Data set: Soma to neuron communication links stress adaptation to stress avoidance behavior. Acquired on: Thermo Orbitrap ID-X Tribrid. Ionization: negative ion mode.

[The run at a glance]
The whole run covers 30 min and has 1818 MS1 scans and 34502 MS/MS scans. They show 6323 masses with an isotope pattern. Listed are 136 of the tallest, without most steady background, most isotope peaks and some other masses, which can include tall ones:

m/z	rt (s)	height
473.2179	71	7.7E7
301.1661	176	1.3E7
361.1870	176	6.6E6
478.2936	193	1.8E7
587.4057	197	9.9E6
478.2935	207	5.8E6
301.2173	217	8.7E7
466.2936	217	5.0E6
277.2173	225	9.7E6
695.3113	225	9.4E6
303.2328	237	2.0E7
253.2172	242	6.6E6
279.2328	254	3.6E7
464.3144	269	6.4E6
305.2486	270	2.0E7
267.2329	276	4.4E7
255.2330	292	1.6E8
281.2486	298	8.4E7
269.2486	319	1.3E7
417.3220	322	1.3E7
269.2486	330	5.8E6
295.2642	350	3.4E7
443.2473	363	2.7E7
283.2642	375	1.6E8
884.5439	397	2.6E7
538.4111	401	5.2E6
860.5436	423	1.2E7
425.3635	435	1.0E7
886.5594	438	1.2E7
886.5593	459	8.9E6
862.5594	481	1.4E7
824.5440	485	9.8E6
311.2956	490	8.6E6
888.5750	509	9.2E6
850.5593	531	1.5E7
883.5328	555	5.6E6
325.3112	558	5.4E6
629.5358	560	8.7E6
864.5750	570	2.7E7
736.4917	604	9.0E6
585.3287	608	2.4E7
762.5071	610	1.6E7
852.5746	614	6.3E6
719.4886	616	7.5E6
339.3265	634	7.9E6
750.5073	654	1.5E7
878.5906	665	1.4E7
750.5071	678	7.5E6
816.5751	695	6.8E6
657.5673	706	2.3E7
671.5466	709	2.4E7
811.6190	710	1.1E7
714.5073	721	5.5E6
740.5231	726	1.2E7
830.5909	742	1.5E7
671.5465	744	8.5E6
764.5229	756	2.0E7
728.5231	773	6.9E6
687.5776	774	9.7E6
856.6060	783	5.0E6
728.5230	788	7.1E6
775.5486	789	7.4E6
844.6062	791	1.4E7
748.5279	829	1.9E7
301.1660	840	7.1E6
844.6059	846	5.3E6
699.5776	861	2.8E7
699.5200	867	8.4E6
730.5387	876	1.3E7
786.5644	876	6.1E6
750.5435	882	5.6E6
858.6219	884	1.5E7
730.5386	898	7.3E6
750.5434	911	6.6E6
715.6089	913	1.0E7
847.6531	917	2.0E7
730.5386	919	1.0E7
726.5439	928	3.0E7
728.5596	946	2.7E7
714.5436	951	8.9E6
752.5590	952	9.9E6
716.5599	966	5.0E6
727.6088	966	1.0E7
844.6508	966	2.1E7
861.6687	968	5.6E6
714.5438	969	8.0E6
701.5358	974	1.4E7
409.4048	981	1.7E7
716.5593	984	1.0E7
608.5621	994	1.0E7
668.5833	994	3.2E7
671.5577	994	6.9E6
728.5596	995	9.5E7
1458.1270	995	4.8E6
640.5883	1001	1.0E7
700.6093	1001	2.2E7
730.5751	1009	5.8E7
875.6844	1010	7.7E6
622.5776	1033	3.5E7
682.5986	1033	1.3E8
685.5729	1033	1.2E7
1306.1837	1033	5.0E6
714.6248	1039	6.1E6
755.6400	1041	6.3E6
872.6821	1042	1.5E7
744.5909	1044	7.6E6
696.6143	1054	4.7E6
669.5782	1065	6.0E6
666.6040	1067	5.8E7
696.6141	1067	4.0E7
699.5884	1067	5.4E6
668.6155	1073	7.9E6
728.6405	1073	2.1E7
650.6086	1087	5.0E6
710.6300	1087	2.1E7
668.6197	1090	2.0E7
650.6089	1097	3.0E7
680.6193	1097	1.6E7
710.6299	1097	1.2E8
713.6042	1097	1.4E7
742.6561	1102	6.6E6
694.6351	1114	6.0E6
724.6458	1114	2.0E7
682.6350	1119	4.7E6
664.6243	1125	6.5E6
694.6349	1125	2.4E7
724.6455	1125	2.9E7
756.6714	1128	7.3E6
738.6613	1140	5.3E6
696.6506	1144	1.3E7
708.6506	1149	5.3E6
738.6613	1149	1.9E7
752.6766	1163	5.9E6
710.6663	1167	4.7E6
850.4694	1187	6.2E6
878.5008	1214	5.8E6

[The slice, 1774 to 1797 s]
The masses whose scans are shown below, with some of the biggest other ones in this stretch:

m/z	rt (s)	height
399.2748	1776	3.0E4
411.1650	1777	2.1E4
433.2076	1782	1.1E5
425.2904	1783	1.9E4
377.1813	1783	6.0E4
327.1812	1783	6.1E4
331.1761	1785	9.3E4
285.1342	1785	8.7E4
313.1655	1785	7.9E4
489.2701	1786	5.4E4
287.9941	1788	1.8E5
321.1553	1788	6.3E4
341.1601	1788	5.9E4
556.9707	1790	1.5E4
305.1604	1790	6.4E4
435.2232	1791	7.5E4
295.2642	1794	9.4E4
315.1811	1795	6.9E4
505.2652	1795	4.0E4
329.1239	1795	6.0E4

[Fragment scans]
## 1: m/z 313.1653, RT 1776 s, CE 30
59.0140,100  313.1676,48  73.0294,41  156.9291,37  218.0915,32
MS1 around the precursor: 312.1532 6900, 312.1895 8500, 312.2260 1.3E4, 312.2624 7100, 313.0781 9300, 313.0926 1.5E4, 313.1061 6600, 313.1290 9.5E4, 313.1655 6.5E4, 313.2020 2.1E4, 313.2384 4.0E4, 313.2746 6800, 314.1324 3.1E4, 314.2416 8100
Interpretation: The ion is C16H25O6-.
Peak assignments:
- 313.1676 C16H25O6- precursor
- 73.0294 C3H5O2-
- 59.0140 C2H3O2-

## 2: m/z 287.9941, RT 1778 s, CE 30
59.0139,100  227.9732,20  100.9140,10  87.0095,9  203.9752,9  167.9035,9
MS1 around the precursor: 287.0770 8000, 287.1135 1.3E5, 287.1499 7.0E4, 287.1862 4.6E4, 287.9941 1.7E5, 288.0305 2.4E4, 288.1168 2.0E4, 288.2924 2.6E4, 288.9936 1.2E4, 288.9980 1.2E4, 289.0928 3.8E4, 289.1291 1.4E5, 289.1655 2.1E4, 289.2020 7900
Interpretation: Ranked ion formulas (unconfirmed): C8H8N3O5P2-, score 0.44. Neutral losses: C2H4O2 to 227.9732.

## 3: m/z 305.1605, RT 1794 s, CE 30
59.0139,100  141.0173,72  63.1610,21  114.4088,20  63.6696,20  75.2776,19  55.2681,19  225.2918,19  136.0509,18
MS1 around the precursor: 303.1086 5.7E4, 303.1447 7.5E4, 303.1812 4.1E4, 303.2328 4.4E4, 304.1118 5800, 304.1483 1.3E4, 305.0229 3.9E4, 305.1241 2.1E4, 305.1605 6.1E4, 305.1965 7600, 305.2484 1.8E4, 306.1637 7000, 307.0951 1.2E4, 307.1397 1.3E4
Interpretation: Best ion formula, uncertain: C14H25O7-. This ion alone may not settle the call. Some main peaks are unassigned, so the spectrum may be mixed. The spectrum may be mixed.

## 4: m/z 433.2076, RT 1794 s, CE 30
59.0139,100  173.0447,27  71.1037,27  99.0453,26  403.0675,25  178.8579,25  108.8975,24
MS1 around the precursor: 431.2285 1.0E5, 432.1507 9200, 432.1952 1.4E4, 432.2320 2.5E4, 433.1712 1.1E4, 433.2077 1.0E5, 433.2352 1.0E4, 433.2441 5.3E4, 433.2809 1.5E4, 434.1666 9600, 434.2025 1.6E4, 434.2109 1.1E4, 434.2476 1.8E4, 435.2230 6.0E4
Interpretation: Best ion formula, uncertain: C20H33O10-.
Peak assignments:
- 173.0447 C7H9O5-
- 99.0453 C5H7O2-
- 59.0139 C2H3O2-

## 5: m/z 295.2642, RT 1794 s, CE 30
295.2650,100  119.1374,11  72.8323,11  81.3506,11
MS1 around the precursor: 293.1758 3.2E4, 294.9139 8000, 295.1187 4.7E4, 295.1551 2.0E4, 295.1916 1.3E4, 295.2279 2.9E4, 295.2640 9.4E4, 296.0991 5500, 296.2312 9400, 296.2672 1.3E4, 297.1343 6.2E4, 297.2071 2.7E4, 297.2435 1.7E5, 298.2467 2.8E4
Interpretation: Best ion formula, uncertain: C19H35O2-. This scan alone may not settle the call. The spectrum may be mixed.

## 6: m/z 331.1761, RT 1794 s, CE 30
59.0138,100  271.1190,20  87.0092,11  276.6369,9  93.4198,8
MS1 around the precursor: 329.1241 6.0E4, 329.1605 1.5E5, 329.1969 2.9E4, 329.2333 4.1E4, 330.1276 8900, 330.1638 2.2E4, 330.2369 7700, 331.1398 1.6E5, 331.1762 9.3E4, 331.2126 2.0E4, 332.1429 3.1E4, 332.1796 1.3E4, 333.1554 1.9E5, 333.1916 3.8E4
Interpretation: The ion is C16H27O7-. The spectrum may be mixed.
Peak assignments:
- 271.1190 C13H19O6- (C3H8O lost)
- 87.0092 C3H3O3-
- 59.0138 C2H3O2-

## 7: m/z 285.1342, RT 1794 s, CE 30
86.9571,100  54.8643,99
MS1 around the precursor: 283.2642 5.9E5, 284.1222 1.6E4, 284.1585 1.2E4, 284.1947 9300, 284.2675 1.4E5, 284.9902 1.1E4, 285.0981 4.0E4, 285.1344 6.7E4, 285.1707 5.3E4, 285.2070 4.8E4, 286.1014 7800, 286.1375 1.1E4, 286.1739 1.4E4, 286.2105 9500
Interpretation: The ion is C14H21O6-. This scan alone may not settle the call. The spectrum may be mixed.

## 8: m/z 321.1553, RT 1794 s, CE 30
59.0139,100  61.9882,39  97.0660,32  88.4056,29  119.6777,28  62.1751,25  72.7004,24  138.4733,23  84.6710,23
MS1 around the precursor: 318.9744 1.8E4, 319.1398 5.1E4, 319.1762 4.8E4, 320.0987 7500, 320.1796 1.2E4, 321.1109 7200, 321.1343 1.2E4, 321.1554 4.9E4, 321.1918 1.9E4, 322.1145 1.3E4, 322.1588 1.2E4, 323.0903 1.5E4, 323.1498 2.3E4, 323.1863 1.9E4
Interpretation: Best ion formula, uncertain: C14H25O8-. This scan alone may not settle the call. Some main peaks are unassigned, so the spectrum may be mixed.

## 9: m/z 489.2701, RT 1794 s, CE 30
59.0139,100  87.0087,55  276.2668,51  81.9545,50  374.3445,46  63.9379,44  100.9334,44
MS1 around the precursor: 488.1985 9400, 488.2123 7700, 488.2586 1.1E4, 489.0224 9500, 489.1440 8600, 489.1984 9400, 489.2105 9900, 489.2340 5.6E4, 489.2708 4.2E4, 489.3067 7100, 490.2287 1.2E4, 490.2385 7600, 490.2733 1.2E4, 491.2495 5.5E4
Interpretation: Best ion formula, uncertain: C24H41O10-. This ion alone may not settle the call. The spectrum may be mixed.

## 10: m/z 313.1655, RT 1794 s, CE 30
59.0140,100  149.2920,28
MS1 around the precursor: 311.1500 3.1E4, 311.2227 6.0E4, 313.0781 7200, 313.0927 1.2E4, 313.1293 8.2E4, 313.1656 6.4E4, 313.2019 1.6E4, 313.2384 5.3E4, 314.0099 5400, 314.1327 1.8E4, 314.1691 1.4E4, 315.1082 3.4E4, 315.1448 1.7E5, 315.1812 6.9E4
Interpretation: The ion is C16H25O6-. This scan alone may not settle the call. The spectrum may be mixed.
Peak assignments:
- 59.0140 C2H3O2-

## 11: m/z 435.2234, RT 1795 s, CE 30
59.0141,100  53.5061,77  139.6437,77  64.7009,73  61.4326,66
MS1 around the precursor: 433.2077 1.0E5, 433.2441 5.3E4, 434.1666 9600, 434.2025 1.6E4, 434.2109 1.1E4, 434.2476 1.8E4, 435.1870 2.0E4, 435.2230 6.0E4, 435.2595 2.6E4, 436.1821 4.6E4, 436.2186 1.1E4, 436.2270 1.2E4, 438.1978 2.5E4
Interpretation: The ion is C20H35O10-. This ion alone may not settle the call. Some main peaks are unassigned, so the spectrum may be mixed.

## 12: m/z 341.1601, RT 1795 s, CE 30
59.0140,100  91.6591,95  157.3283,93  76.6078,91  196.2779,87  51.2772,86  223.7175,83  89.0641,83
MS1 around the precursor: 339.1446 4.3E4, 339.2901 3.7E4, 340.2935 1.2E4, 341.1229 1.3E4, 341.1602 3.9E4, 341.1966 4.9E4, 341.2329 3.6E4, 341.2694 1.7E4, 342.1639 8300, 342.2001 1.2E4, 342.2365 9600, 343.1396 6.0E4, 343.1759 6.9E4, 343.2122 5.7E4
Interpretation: Best ion formula, uncertain: C17H25O7-. This scan alone may not settle the call. Some main peaks are unassigned, so the spectrum may be mixed. The spectrum may be mixed.

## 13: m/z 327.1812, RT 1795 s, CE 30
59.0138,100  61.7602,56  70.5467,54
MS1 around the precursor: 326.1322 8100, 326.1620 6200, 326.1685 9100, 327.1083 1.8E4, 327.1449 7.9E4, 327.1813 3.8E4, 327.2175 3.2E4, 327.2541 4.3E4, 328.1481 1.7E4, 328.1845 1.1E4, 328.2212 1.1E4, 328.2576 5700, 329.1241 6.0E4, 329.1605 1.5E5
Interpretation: Best ion formula, uncertain: C17H27O6-. This scan alone may not settle the call. Some main peaks are unassigned, so the spectrum may be mixed. The spectrum may be mixed.

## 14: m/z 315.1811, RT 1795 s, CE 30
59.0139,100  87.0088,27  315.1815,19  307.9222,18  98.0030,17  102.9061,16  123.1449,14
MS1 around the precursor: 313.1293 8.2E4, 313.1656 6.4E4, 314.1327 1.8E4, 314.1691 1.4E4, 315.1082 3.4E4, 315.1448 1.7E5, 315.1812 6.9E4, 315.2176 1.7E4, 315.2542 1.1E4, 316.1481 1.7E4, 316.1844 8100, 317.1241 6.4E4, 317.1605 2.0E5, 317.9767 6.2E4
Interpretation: The ion is C16H27O6-. This scan alone may not settle the call. The spectrum may be mixed.
Peak assignments:
- 315.1815 C16H27O6- precursor
- 87.0088 C3H3O3-
- 59.0139 C2H3O2-

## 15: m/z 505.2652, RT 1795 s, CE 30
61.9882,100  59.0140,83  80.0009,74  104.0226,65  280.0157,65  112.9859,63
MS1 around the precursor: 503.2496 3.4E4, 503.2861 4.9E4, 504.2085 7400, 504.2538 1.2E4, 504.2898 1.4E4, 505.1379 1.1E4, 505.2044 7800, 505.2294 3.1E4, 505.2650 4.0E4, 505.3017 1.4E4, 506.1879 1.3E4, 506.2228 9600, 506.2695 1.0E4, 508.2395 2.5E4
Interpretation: Best ion formula, uncertain: C24H41O11-. This ion alone may not settle the call. Some main peaks are unassigned, so the spectrum may be mixed. The spectrum may be mixed.

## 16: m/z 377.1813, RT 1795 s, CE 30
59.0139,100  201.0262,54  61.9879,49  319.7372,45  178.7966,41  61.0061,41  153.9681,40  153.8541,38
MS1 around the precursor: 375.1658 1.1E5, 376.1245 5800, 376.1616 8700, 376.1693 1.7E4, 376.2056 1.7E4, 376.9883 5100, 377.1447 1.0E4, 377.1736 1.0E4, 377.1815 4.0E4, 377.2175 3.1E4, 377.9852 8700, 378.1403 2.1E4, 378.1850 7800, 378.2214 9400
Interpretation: Best ion formula, uncertain: C17H29O9-. Some main peaks are unassigned, so the spectrum may be mixed. The spectrum may be mixed.

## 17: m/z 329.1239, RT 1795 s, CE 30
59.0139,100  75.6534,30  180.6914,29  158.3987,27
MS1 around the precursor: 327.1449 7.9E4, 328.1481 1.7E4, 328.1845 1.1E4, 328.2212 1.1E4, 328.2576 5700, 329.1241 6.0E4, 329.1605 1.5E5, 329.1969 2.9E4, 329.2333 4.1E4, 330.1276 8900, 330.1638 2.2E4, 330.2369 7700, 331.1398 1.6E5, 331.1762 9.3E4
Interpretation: The ion is C15H21O8-. This scan alone may not settle the call. The spectrum may be mixed.
Peak assignments:
- 59.0139 C2H3O2-

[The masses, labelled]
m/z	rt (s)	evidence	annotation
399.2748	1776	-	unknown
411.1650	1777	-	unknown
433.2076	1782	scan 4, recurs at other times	tentatively C20H33O10- (perhaps background, or a peak's tail)
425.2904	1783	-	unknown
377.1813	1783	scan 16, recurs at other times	tentatively C17H29O9- (the spectrum may be mixed) (perhaps background, or a peak's tail)
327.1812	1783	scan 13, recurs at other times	tentatively C17H27O6- (the spectrum may be mixed) (perhaps background, or a peak's tail)
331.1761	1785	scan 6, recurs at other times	C16H27O7- (the spectrum may be mixed) (perhaps background, or a peak's tail)
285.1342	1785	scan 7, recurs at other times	probably C14H21O6- (the spectrum may be mixed) (perhaps background, or a peak's tail)
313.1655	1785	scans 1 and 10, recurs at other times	C16H25O6- (perhaps background, or a peak's tail)
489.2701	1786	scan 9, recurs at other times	tentatively C24H41O10- (the spectrum may be mixed) (perhaps background, or a peak's tail)
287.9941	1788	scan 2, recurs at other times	unknown (perhaps background, or a peak's tail)
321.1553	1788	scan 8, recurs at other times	tentatively C14H25O8- (the spectrum may be mixed) (perhaps background, or a peak's tail)
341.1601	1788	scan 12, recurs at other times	tentatively C17H25O7- (the spectrum may be mixed) (perhaps background, or a peak's tail)
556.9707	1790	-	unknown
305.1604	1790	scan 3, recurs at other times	tentatively C14H25O7- (the spectrum may be mixed) (perhaps background, or a peak's tail)
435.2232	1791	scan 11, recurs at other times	probably C20H35O10- (the spectrum may be mixed) (perhaps background, or a peak's tail)
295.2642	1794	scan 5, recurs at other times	tentatively C19H35O2- (the spectrum may be mixed) (perhaps background, or a peak's tail)
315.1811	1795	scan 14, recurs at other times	probably C16H27O6- (the spectrum may be mixed) (perhaps background, or a peak's tail)
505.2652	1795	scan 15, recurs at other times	tentatively C24H41O11- (the spectrum may be mixed) (perhaps background, or a peak's tail)
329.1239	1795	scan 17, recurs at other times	probably C15H21O8- (the spectrum may be mixed) (perhaps background, or a peak's tail)